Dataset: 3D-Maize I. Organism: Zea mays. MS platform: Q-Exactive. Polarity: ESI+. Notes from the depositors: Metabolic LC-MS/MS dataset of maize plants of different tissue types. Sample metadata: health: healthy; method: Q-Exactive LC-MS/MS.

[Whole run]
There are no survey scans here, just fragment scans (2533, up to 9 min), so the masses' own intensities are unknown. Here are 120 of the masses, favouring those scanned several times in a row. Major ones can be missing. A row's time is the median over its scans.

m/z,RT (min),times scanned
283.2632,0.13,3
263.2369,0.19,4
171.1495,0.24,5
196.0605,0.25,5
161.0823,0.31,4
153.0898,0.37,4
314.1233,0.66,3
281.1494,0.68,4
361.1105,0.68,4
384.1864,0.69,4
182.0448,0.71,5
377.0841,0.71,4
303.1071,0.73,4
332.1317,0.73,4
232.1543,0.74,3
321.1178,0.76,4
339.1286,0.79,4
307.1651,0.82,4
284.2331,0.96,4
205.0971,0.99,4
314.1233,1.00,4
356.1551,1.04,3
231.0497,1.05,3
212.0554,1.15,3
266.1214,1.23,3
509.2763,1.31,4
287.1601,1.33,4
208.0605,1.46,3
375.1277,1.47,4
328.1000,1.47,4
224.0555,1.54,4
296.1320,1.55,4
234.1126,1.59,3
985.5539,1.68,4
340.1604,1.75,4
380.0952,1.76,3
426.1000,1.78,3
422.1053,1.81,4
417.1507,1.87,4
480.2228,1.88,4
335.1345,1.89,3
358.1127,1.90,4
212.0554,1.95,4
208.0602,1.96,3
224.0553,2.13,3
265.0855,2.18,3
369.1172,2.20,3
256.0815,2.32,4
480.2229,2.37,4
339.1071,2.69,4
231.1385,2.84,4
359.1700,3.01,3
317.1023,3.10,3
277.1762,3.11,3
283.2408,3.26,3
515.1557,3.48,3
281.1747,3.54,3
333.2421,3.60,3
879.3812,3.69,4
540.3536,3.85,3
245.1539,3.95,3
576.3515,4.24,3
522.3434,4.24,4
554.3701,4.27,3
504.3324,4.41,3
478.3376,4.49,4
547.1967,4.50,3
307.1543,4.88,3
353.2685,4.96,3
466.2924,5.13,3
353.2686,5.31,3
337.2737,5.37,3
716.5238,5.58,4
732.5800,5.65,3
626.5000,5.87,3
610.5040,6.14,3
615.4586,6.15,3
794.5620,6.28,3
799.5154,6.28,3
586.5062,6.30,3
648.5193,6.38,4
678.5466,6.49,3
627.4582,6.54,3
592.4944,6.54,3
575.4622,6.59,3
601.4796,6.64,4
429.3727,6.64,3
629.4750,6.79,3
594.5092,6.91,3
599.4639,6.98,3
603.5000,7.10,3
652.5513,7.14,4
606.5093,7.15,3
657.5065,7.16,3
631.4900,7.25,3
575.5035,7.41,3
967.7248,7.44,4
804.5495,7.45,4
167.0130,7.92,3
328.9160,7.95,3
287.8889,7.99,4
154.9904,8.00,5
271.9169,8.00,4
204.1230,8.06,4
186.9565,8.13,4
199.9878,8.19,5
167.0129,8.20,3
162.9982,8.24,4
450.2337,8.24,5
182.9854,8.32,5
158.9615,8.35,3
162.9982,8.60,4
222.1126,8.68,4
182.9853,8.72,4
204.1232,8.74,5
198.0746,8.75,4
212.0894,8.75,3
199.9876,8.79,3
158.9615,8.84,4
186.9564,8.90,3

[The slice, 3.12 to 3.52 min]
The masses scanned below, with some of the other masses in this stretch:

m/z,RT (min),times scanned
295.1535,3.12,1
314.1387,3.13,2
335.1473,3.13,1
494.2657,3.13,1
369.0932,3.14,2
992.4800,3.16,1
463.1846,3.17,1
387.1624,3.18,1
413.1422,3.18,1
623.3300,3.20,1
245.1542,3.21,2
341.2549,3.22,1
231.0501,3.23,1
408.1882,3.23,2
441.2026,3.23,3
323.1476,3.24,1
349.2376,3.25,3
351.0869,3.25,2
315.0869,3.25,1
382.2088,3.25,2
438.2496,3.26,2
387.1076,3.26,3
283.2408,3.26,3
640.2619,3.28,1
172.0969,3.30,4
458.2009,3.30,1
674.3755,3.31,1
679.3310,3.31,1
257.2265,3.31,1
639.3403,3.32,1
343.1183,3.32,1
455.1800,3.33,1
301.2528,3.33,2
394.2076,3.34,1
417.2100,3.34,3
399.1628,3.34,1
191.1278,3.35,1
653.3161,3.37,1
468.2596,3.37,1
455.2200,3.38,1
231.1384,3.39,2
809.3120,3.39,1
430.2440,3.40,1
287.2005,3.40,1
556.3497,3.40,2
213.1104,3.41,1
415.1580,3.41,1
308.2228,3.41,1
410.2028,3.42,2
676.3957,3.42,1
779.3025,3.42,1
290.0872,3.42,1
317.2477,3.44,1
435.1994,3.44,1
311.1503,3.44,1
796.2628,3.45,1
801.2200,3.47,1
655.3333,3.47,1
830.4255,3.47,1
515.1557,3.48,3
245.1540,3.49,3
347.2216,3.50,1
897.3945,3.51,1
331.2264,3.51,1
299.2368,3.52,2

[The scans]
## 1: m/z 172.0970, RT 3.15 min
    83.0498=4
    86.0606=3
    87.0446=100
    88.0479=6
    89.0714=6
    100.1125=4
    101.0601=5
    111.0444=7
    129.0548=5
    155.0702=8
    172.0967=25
Composition C8H14NO3+; not identified further. Confidence 0.99.
Peak formulas, by exact mass:
  87.0446 C4H7O2+
  100.1125 C6H14N+
  101.0601 C5H9O2+
  111.0444 C6H7O2+
  129.0548 C6H9O3+
  155.0702 C8H11O3+
  172.0967 C8H14NO3+ precursor

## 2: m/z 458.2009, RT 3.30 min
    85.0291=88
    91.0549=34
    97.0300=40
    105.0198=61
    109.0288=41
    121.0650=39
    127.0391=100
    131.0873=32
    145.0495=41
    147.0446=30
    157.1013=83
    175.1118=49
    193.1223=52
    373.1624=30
Composition C21H32NO10+; not identified further. Confidence 1.00.
Peak formulas, by exact mass:
  85.0291 C4H5O2+
  91.0549 C7H7+
  109.0288 C6H5O2+
  121.0650 C8H9O+
  127.0391 C6H7O3+
  145.0495 C6H9O4+
  147.0446 C9H7O2+
  157.1013 C12H13+
  175.1118 C12H15O+
  193.1223 C12H17O2+

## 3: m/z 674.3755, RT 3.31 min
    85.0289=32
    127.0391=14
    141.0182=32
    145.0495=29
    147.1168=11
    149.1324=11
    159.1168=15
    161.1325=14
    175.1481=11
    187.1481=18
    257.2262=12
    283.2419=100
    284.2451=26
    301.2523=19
Ion C33H56NO13+, likely [M+NH4]+ of C33H52O13; structure open. Confidence 0.92. Likely class: Steroids and steroid derivatives.
Peak formulas, by exact mass:
  85.0289 C4H5O2+
  127.0391 C6H7O3+
  141.0182 C6H5O4+
  145.0495 C6H9O4+
  147.1168 C11H15+
  149.1324 C11H17+
  159.1168 C12H15+
  161.1325 C12H17+
  175.1481 C13H19+
  187.1481 C14H19+
  257.2262 C19H29+
  283.2419 C21H31+
  301.2523 C21H33O+

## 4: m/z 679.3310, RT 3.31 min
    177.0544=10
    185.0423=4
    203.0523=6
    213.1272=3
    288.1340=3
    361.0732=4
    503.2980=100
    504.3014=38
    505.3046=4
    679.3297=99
Appears at about the same time as scan 3, and the two masses fit one molecule, C33H52O13, as [M+NH4]+ there and [M+Na]+ here. The ion is then C33H52NaO13+.
Peak formulas, by exact mass:
  177.0544 C10H9O3+
  203.0523 C6H12NaO6+
  503.2980 C27H44NaO7+
  679.3297 C33H52NaO13+ precursor

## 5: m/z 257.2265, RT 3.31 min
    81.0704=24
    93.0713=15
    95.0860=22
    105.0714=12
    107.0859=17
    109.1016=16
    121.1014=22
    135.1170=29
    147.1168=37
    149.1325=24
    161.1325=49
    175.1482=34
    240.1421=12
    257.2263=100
Composition C19H29+; not identified further. Confidence 1.00.
Structure candidates, most likely first:
  Androstane-3,17-diol, CC12CCC3C(CCC4CC(O)CCC43C)C1CCC2O as [M+H-2H2O]+, p=17%
  CC12CCCC1C1CC=C3CC(O)CCC3(C)C1CC2 as [M+H-H2O]+, p=9%
  CC12CCCC=C1CCC1C2CCC2(C)C(O)CCC12 as [M+H-H2O]+, p=9%
  none of these, p=65%
Peak formulas, by exact mass:
  81.0704 C6H9+
  95.0860 C7H11+
  107.0859 C8H11+
  109.1016 C8H13+
  121.1014 C9H13+
  135.1170 C10H15+
  147.1168 C11H15+
  149.1325 C11H17+
  161.1325 C12H17+
  175.1482 C13H19+
  257.2263 C19H29+ precursor

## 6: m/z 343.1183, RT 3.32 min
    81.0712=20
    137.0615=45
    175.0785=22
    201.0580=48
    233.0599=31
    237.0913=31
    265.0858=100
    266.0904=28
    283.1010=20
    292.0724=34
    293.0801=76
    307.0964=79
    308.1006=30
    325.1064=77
Ion C19H19O6+, likely [M+H]+ of C19H18O6; structure open. Confidence 0.88.
Structure candidates for C19H18O6 [M+H]+, most likely first:
  Decarboxylated 8,5'-diferulic acid, COc1cc(C=Cc2cc(C=CC(=O)O)cc(OC)c2O)ccc1O, p=10%
  COc1cc(C=Cc2cc(O)c(OC)cc2C=CC(=O)O)ccc1O, p=4%
  none of these, p=86%
Peak formulas, by exact mass:
  233.0599 C16H9O2+
  237.0913 C16H13O2+
  265.0858 C17H13O3+
  292.0724 C18H12O4+•
  293.0801 C18H13O4+
  307.0964 C19H15O4+
  325.1064 C19H17O5+

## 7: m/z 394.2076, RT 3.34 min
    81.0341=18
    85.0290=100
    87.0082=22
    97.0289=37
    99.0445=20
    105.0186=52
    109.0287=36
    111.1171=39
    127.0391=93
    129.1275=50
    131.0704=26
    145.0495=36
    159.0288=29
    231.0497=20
Ion C17H32NO9+, likely [M+NH4]+ of C17H28O9; structure open. Confidence 0.96.
Peak formulas, by exact mass:
  81.0341 C5H5O+
  85.0290 C4H5O2+
  87.0082 C3H3O3+
  97.0289 C5H5O2+
  99.0445 C5H7O2+
  105.0186 C3H5O4+
  109.0287 C6H5O2+
  111.1171 C8H15+
  127.0391 C6H7O3+
  129.1275 C8H17O+
  131.0704 C6H11O3+
  145.0495 C6H9O4+
  159.0288 C6H7O5+

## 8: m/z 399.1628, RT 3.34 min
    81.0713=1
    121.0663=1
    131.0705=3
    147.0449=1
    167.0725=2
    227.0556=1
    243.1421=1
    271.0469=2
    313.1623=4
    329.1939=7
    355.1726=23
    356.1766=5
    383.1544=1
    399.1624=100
Elutes with scan 7, and the two masses fit one molecule, C17H28O9, as [M+NH4]+ there and [M+Na]+ here. The ion is then C17H28NaO9+.
Peak formulas, by exact mass:
  131.0705 C6H11O3+
  227.0556 C10H11O6+
  313.1623 C14H26NaO6+
  355.1726 C16H28NaO7+
  399.1624 C17H28NaO9+ precursor

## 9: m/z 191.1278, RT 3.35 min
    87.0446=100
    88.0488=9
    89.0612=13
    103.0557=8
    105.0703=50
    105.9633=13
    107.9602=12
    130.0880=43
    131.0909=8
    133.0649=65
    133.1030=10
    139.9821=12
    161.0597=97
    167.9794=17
Ion C9H19O4+, likely [M+H]+ of C9H18O4; structure open. Some main peaks are unassigned, so the spectrum may be mixed.

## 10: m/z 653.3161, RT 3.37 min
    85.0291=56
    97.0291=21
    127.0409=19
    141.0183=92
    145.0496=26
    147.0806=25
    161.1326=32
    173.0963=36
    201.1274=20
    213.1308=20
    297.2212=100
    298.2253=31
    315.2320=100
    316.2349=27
Ion formula probably C33H49O13+. Confidence 0.80.
Peak formulas, by exact mass:
  85.0291 C4H5O2+
  97.0291 C5H5O2+
  141.0183 C6H5O4+
  145.0496 C6H9O4+
  147.0806 C10H11O+
  161.1326 C12H17+
  173.0963 C12H13O+
  201.1274 C14H17O+
  297.2212 C21H29O+
  315.2320 C21H31O2+

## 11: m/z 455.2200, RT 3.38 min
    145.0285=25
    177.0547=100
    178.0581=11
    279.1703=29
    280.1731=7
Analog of Diferuloyl putrescine (COc1cc(C=CC(=O)NCCCCNC(=O)C=Cc2ccc(O)c(OC)c2)ccc1O); mass difference +14.0157, +CH2. That gives C25H30N2O6 ([M+H]+). Probably one more CH2 (methylated form or homolog); the site is not known. Treat the relationship as a lead only.
Peak formulas, by exact mass:
  145.0285 C9H5O2+
  177.0547 C10H9O3+
  279.1703 C15H23N2O3+

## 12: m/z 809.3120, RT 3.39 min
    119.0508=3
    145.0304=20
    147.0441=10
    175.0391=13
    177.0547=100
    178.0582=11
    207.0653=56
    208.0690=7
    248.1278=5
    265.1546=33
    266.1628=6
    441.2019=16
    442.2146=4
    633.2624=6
Ion formula probably C41H49N2O15+. Confidence 0.85.
Peak formulas, by exact mass:
  147.0441 C9H7O2+
  175.0391 C10H7O3+
  177.0547 C10H9O3+
  207.0653 C11H11O4+
  248.1278 C14H18NO3+
  265.1546 C14H21N2O3+
  441.2019 C24H29N2O6+
  633.2624 C38H37N2O7+

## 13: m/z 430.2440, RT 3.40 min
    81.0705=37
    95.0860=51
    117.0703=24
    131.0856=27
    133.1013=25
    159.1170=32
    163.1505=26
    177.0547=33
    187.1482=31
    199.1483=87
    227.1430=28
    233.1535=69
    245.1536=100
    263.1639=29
Ion formula probably C21H36NO8+. Confidence 0.70.
Peak formulas, by exact mass:
  81.0705 C6H9+
  95.0860 C7H11+
  117.0703 C9H9+
  131.0856 C10H11+
  133.1013 C10H13+
  159.1170 C12H15+
  177.0547 C10H9O3+
  187.1482 C14H19+
  199.1483 C15H19+
  227.1430 C16H19O+
  233.1535 C15H21O2+
  263.1639 C16H23O3+

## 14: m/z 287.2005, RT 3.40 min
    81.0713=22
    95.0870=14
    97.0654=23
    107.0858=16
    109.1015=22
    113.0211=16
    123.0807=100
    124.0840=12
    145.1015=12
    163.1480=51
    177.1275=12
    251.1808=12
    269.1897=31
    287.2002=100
Composition C19H27O2+; not identified further. Confidence 0.99.
Structure candidates, most likely first:
  11beta,17beta-dihydroxyandrost-4-ene-3-one, CC12CCC(=O)C=C1CCC1C2C(O)CC2(C)C(O)CCC12 as [M+H-H2O]+, p=21%
  COC1=CCC2=C(CCC3C2CCC2(C)C(=O)CCC32)C1 as [M+H]+, p=9%
  C=C1CC2C3COCC3(C)CCC2C2(C)CCC(=O)C=C12 as [M+H]+, p=8%
  none of these, p=62%
Peak formulas, by exact mass:
  97.0654 C6H9O+
  107.0858 C8H11+
  109.1015 C8H13+
  123.0807 C8H11O+
  145.1015 C11H13+
  163.1480 C12H19+
  177.1275 C12H17O+
  251.1808 C19H23+
  269.1897 C19H25O+
  287.2002 C19H27O2+ precursor

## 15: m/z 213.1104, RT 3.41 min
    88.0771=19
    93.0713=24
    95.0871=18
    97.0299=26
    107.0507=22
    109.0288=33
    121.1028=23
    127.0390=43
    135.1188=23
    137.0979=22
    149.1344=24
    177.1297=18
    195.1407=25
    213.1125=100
Elutes with scan 9, and together they fit one molecule, C9H18O4, as [M+H]+ there and [M+Na]+ here. Without that clue: No annotation.

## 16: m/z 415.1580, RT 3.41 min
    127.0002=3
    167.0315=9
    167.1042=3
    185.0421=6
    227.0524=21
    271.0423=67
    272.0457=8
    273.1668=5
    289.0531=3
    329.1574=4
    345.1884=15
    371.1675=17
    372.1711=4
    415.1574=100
Ion C17H28NaO10+, likely [M+Na]+ of C17H28O10; structure open. Confidence 0.92.
Structure candidates for C17H28O10 [M+Na]+, most likely first:
  CCCCCCCC(=O)OC1OC(COC(=O)CC(=O)O)C(O)C(O)C1O (in silico), p=19%
  none of these, p=81%
Peak formulas, by exact mass:
  127.0002 C3H4NaO4+
  167.0315 C6H8NaO4+
  167.1042 C8H16NaO2+
  185.0421 C6H10NaO5+
  227.0524 C8H12NaO6+
  271.0423 C9H12NaO8+
  289.0531 C9H14NaO9+
  329.1574 C14H26NaO7+
  371.1675 C16H28NaO8+
  415.1574 C17H28NaO10+ precursor

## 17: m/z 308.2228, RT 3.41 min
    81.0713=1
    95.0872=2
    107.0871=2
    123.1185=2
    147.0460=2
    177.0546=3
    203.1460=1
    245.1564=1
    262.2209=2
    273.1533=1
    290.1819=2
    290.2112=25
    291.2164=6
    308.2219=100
Ion C18H30NO3+, likely [M+H]+ of C18H29NO3; structure open. A better scan would help confirm this. Confidence 0.88.
Structure candidates for C18H29NO3 [M+H]+, most likely first:
  1-hydroxy-12-(5-hydroxy-6-methylpyridin-2-yl)dodecan-6-one, Cc1nc(CCCCCCC(=O)CCCCCO)ccc1O, p=5%
  12-(4-hydroxyanilino)dodecanoic acid, O=C(O)CCCCCCCCCCCNc1ccc(O)cc1, p=3%
  O=C(O)CC1(CN2CC3(CCCCC3)CC2=O)CCCCC1, p=3%
  none of these, p=89%
Peak formulas, by exact mass:
  290.2112 C18H28NO2+
  308.2219 C18H30NO3+ precursor

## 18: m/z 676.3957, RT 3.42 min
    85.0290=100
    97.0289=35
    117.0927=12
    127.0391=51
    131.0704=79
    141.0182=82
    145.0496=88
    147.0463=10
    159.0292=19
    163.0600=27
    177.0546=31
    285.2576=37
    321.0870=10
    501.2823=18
Fragments with one fitting formula: 97.0289 C5H5O2+, 85.0290 C4H5O2+.

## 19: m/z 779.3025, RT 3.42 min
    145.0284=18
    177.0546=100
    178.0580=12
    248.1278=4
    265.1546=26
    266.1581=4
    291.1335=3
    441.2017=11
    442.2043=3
Ion C40H47N2O14+, likely [M+H]+ of C40H46N2O14; structure open. Confidence 0.89. Likely class: Cinnamic acids and derivatives.
Peak formulas, by exact mass:
  145.0284 C9H5O2+
  177.0546 C10H9O3+
  265.1546 C14H21N2O3+
  441.2017 C24H29N2O6+

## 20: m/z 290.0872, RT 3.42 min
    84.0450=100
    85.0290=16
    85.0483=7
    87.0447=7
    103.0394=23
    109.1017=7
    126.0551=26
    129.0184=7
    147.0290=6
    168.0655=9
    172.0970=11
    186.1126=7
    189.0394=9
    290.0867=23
Composition C11H16NO8+; not identified further. Confidence 0.98.
Peak formulas, by exact mass:
  84.0450 C4H6NO+
  85.0290 C4H5O2+
  87.0447 C4H7O2+
  103.0394 C4H7O3+
  109.1017 C8H13+
  126.0551 C6H8NO2+
  129.0184 C5H5O4+
  147.0290 C5H7O5+
  168.0655 C8H10NO3+
  172.0970 C8H14NO3+
  189.0394 C7H9O6+
  290.0867 C11H16NO8+ precursor

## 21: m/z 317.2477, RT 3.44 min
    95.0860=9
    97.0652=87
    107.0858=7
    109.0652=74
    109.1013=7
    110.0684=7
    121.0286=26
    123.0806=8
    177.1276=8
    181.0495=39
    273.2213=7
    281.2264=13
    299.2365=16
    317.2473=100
Composition C21H33O2+; not identified further. Confidence 1.00.
Peak formulas, by exact mass:
  95.0860 C7H11+
  97.0652 C6H9O+
  107.0858 C8H11+
  109.0652 C7H9O+
  109.1013 C8H13+
  121.0286 C7H5O2+
  123.0806 C8H11O+
  177.1276 C12H17O+
  273.2213 C19H29O+
  281.2264 C21H29+
  299.2365 C21H31O+
  317.2473 C21H33O2+ precursor

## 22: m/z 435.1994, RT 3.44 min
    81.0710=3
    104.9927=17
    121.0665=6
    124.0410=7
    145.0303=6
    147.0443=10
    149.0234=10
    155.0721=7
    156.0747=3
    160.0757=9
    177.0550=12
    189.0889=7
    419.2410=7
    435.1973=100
Ion formula probably C21H32NaO8+. This ion alone may not settle the call.

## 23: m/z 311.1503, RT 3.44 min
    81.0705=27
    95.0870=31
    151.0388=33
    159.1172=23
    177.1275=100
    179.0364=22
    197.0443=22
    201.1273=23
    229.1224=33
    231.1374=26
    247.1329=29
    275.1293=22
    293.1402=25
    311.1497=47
Losses from the precursor: H2O to 293.1402, 2 H2O to 275.1293. Ranked ion formulas (unconfirmed): C16H23O6+ 0.61. The first would be C16H22O6 as [M+H]+. If C16H23O6+: assigned product ions: 293.1402 C16H21O5+, 275.1293 C16H19O4+, 247.1329 C15H19O3+, 231.1374 C15H19O2+, 229.1224 C15H17O2+, 201.1273 C14H17O+, 197.0443 C9H9O5+, 177.1275 C12H17O+, 159.1172 C12H15+, 151.0388 C8H7O3+, 81.0705 C6H9+.

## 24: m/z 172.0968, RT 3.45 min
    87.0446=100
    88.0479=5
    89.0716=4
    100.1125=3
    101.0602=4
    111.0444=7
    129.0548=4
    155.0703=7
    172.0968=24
Composition C8H14NO3+; not identified further. Confidence 0.99.
Peak formulas, by exact mass:
  87.0446 C4H7O2+
  101.0602 C5H9O2+
  111.0444 C6H7O2+
  155.0703 C8H11O3+
  172.0968 C8H14NO3+ precursor

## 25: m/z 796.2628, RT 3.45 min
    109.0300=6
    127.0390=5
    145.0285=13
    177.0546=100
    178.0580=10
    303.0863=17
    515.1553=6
Ion C36H46NO19+, likely [M+NH4]+ of C36H42O19; structure open. Confidence 0.99. Likely class: Carboxylic acids and derivatives.
Structure candidates for C36H42O19 [M+NH4]+, most likely first:
  Smilaside a, COc1cc(C=CC(=O)OCC2OC(CO)(OC3OC(COC(C)=O)C(OC(C)=O)C(O)C3O)C(OC(=O)C=Cc3ccc(O)c(OC)c3)C2O)ccc1O, p=13%
  COc1cc(C=CC(=O)OCC2OC(CO)(OC3OC(COC(C)=O)C(O)C(O)C3OC(C)=O)C(OC(=O)C=Cc3ccc(O)c(OC)c3)C2O)ccc1O, p=8%
  COc1cc(C=CC(=O)OCC2OC(CO)(OC3OC(COC(C)=O)C(O)C(OC(C)=O)C3O)C(OC(=O)C=Cc3ccc(O)c(OC)c3)C2O)ccc1O, p=3%
  none of these, p=76%
Peak formulas, by exact mass:
  127.0390 C6H7O3+
  145.0285 C9H5O2+
  177.0546 C10H9O3+
  303.0863 C16H15O6+
  515.1553 C26H27O11+

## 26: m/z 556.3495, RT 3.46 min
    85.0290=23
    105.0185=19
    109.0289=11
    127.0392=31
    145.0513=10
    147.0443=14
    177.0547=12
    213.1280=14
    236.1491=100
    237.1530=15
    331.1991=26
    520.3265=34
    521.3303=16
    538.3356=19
Fragments with one fitting formula: 109.0289 C6H5O2+, 105.0185 C3H5O4+, 85.0290 C4H5O2+.

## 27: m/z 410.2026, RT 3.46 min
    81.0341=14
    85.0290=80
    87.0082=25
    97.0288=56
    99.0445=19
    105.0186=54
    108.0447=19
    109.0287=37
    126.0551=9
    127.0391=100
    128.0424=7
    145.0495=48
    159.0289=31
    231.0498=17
Elutes with scan 16, and the two masses fit one molecule, C17H28O10, as [M+Na]+ there and [M+NH4]+ here. The ion is then C17H32NO10+.
Structure candidates for C17H28O10 [M+NH4]+, most likely first:
  CCCCCCCC(=O)OC1OC(COC(=O)CC(=O)O)C(O)C(O)C1O (in silico), p=19%
  none of these, p=81%
Peak formulas, by exact mass:
  81.0341 C5H5O+
  85.0290 C4H5O2+
  87.0082 C3H3O3+
  97.0288 C5H5O2+
  99.0445 C5H7O2+
  105.0186 C3H5O4+
  109.0287 C6H5O2+
  127.0391 C6H7O3+
  145.0495 C6H9O4+
  159.0289 C6H7O5+

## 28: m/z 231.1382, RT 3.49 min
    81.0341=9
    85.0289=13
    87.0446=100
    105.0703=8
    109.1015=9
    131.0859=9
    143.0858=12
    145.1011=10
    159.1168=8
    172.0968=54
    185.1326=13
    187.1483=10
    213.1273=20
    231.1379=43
Composition C15H19O2+; not identified further. Confidence 1.00.
Structure candidates, most likely first:
  Dehydrocostus lactone, C=C1C(=O)OC2C1CCC(=C)C1CCC(=C)C12 as [M+H]+, p=8%
  Atractylenolide III, C=C1CCCC2(C)CC3(O)OC(=O)C(C)=C3CC12 as [M+H-H2O]+, p=4%
  C=C1C(=O)OC2C1CCC1(C)C3CC3C(=C)C21 as [M+H]+, p=3%
  none of these, p=85%
Peak formulas, by exact mass:
  81.0341 C5H5O+
  85.0289 C4H5O2+
  87.0446 C4H7O2+
  105.0703 C8H9+
  109.1015 C8H13+
  131.0859 C10H11+
  143.0858 C11H11+
  145.1011 C11H13+
  159.1168 C12H15+
  185.1326 C14H17+
  187.1483 C14H19+
  213.1273 C15H17O+
  231.1379 C15H19O2+ precursor

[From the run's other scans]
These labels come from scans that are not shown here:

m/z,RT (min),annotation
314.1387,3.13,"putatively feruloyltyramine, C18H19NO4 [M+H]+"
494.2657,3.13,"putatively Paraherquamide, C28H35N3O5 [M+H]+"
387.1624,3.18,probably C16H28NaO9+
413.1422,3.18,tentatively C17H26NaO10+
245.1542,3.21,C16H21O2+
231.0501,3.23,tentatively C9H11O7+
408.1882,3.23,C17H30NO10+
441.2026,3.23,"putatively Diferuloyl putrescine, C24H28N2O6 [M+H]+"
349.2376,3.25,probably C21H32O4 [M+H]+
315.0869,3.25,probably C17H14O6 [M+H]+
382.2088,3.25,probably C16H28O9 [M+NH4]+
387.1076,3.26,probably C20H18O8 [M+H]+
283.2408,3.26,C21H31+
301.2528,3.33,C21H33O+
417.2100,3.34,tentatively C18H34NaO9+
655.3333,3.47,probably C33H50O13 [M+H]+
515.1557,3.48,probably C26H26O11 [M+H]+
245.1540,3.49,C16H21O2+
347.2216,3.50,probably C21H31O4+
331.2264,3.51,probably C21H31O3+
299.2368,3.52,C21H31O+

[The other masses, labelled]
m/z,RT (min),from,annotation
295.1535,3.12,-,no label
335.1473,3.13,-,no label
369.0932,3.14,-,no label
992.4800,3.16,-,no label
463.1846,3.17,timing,probably [M+Na]+ of the molecule that gives 441.2026 (putatively Diferuloyl putrescine)
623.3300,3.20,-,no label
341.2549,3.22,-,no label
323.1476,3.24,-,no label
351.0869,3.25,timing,probably [M+H-2H2O]+ of the molecule that gives 387.1076 (C20H18O8)
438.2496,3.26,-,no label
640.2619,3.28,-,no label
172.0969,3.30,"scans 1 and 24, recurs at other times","C8H14NO3+ (perhaps background, or a peak's tail)"
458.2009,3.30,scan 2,C21H32NO10+
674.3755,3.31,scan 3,probably C33H52O13 [M+NH4]+
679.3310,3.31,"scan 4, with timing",probably [M+Na]+ of the molecule that gives 674.3755 (C33H52O13)
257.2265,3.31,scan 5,C19H29+
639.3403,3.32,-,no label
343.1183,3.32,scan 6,probably C19H18O6 [M+H]+
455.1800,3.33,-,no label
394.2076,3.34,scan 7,probably C17H28O9 [M+NH4]+
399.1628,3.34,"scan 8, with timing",probably [M+Na]+ of the molecule that gives 394.2076 (C17H28O9)
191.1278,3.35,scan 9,probably C9H18O4 [M+H]+ (the spectrum may be mixed)
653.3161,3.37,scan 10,tentatively C33H49O13+
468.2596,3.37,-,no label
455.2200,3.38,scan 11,probably C25H30N2O6 [M+H]+
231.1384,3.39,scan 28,C15H19O2+
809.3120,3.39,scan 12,tentatively C41H49N2O15+
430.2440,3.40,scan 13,tentatively C21H36NO8+
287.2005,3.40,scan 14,C19H27O2+
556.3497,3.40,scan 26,no label
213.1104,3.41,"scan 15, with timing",probably [M+Na]+ of the molecule that gives 191.1278 (C9H18O4)
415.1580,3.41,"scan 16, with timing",probably [M+Na]+ of the molecule that gives 410.2028 (C17H28O10)
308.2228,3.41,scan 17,probably C18H29NO3 [M+H]+
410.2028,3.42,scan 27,probably C17H28O10 [M+NH4]+
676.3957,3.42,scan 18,no label
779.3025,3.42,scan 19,probably C40H46N2O14 [M+H]+
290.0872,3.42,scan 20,C11H16NO8+
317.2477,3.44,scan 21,C21H33O2+
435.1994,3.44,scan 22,tentatively C21H32NaO8+
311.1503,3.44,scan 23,no label
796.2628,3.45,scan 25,probably C36H42O19 [M+NH4]+
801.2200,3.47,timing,probably [M+Na]+ of the molecule that gives 796.2628 (C36H42O19)
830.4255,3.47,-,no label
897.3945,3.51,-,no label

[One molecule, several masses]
- At 3.23 min, 2 masses probably come from one molecule, putatively Diferuloyl putrescine (C24H28N2O6): 441.2026 [M+H]+ and 463.1846 [M+Na]+.
- At 3.26 min, 2 masses probably come from one molecule, C20H18O8: 387.1076 [M+H]+ and 351.0869 [M+H-2H2O]+.
- At 3.31 min, 2 masses probably come from one molecule, C33H52O13: 674.3755 [M+NH4]+ and 679.3310 [M+Na]+.
- At 3.34 min, 2 masses probably come from one molecule, C17H28O9: 394.2076 [M+NH4]+ and 399.1628 [M+Na]+.
- At 3.35 min, 2 masses probably come from one molecule, C9H18O4: 191.1278 [M+H]+ and 213.1104 [M+Na]+.
- At 3.42 min, 2 masses probably come from one molecule, C17H28O10: 410.2028 [M+NH4]+ and 415.1580 [M+Na]+.
- At 3.45 min, 2 masses probably come from one molecule, C36H42O19: 796.2628 [M+NH4]+ and 801.2200 [M+Na]+.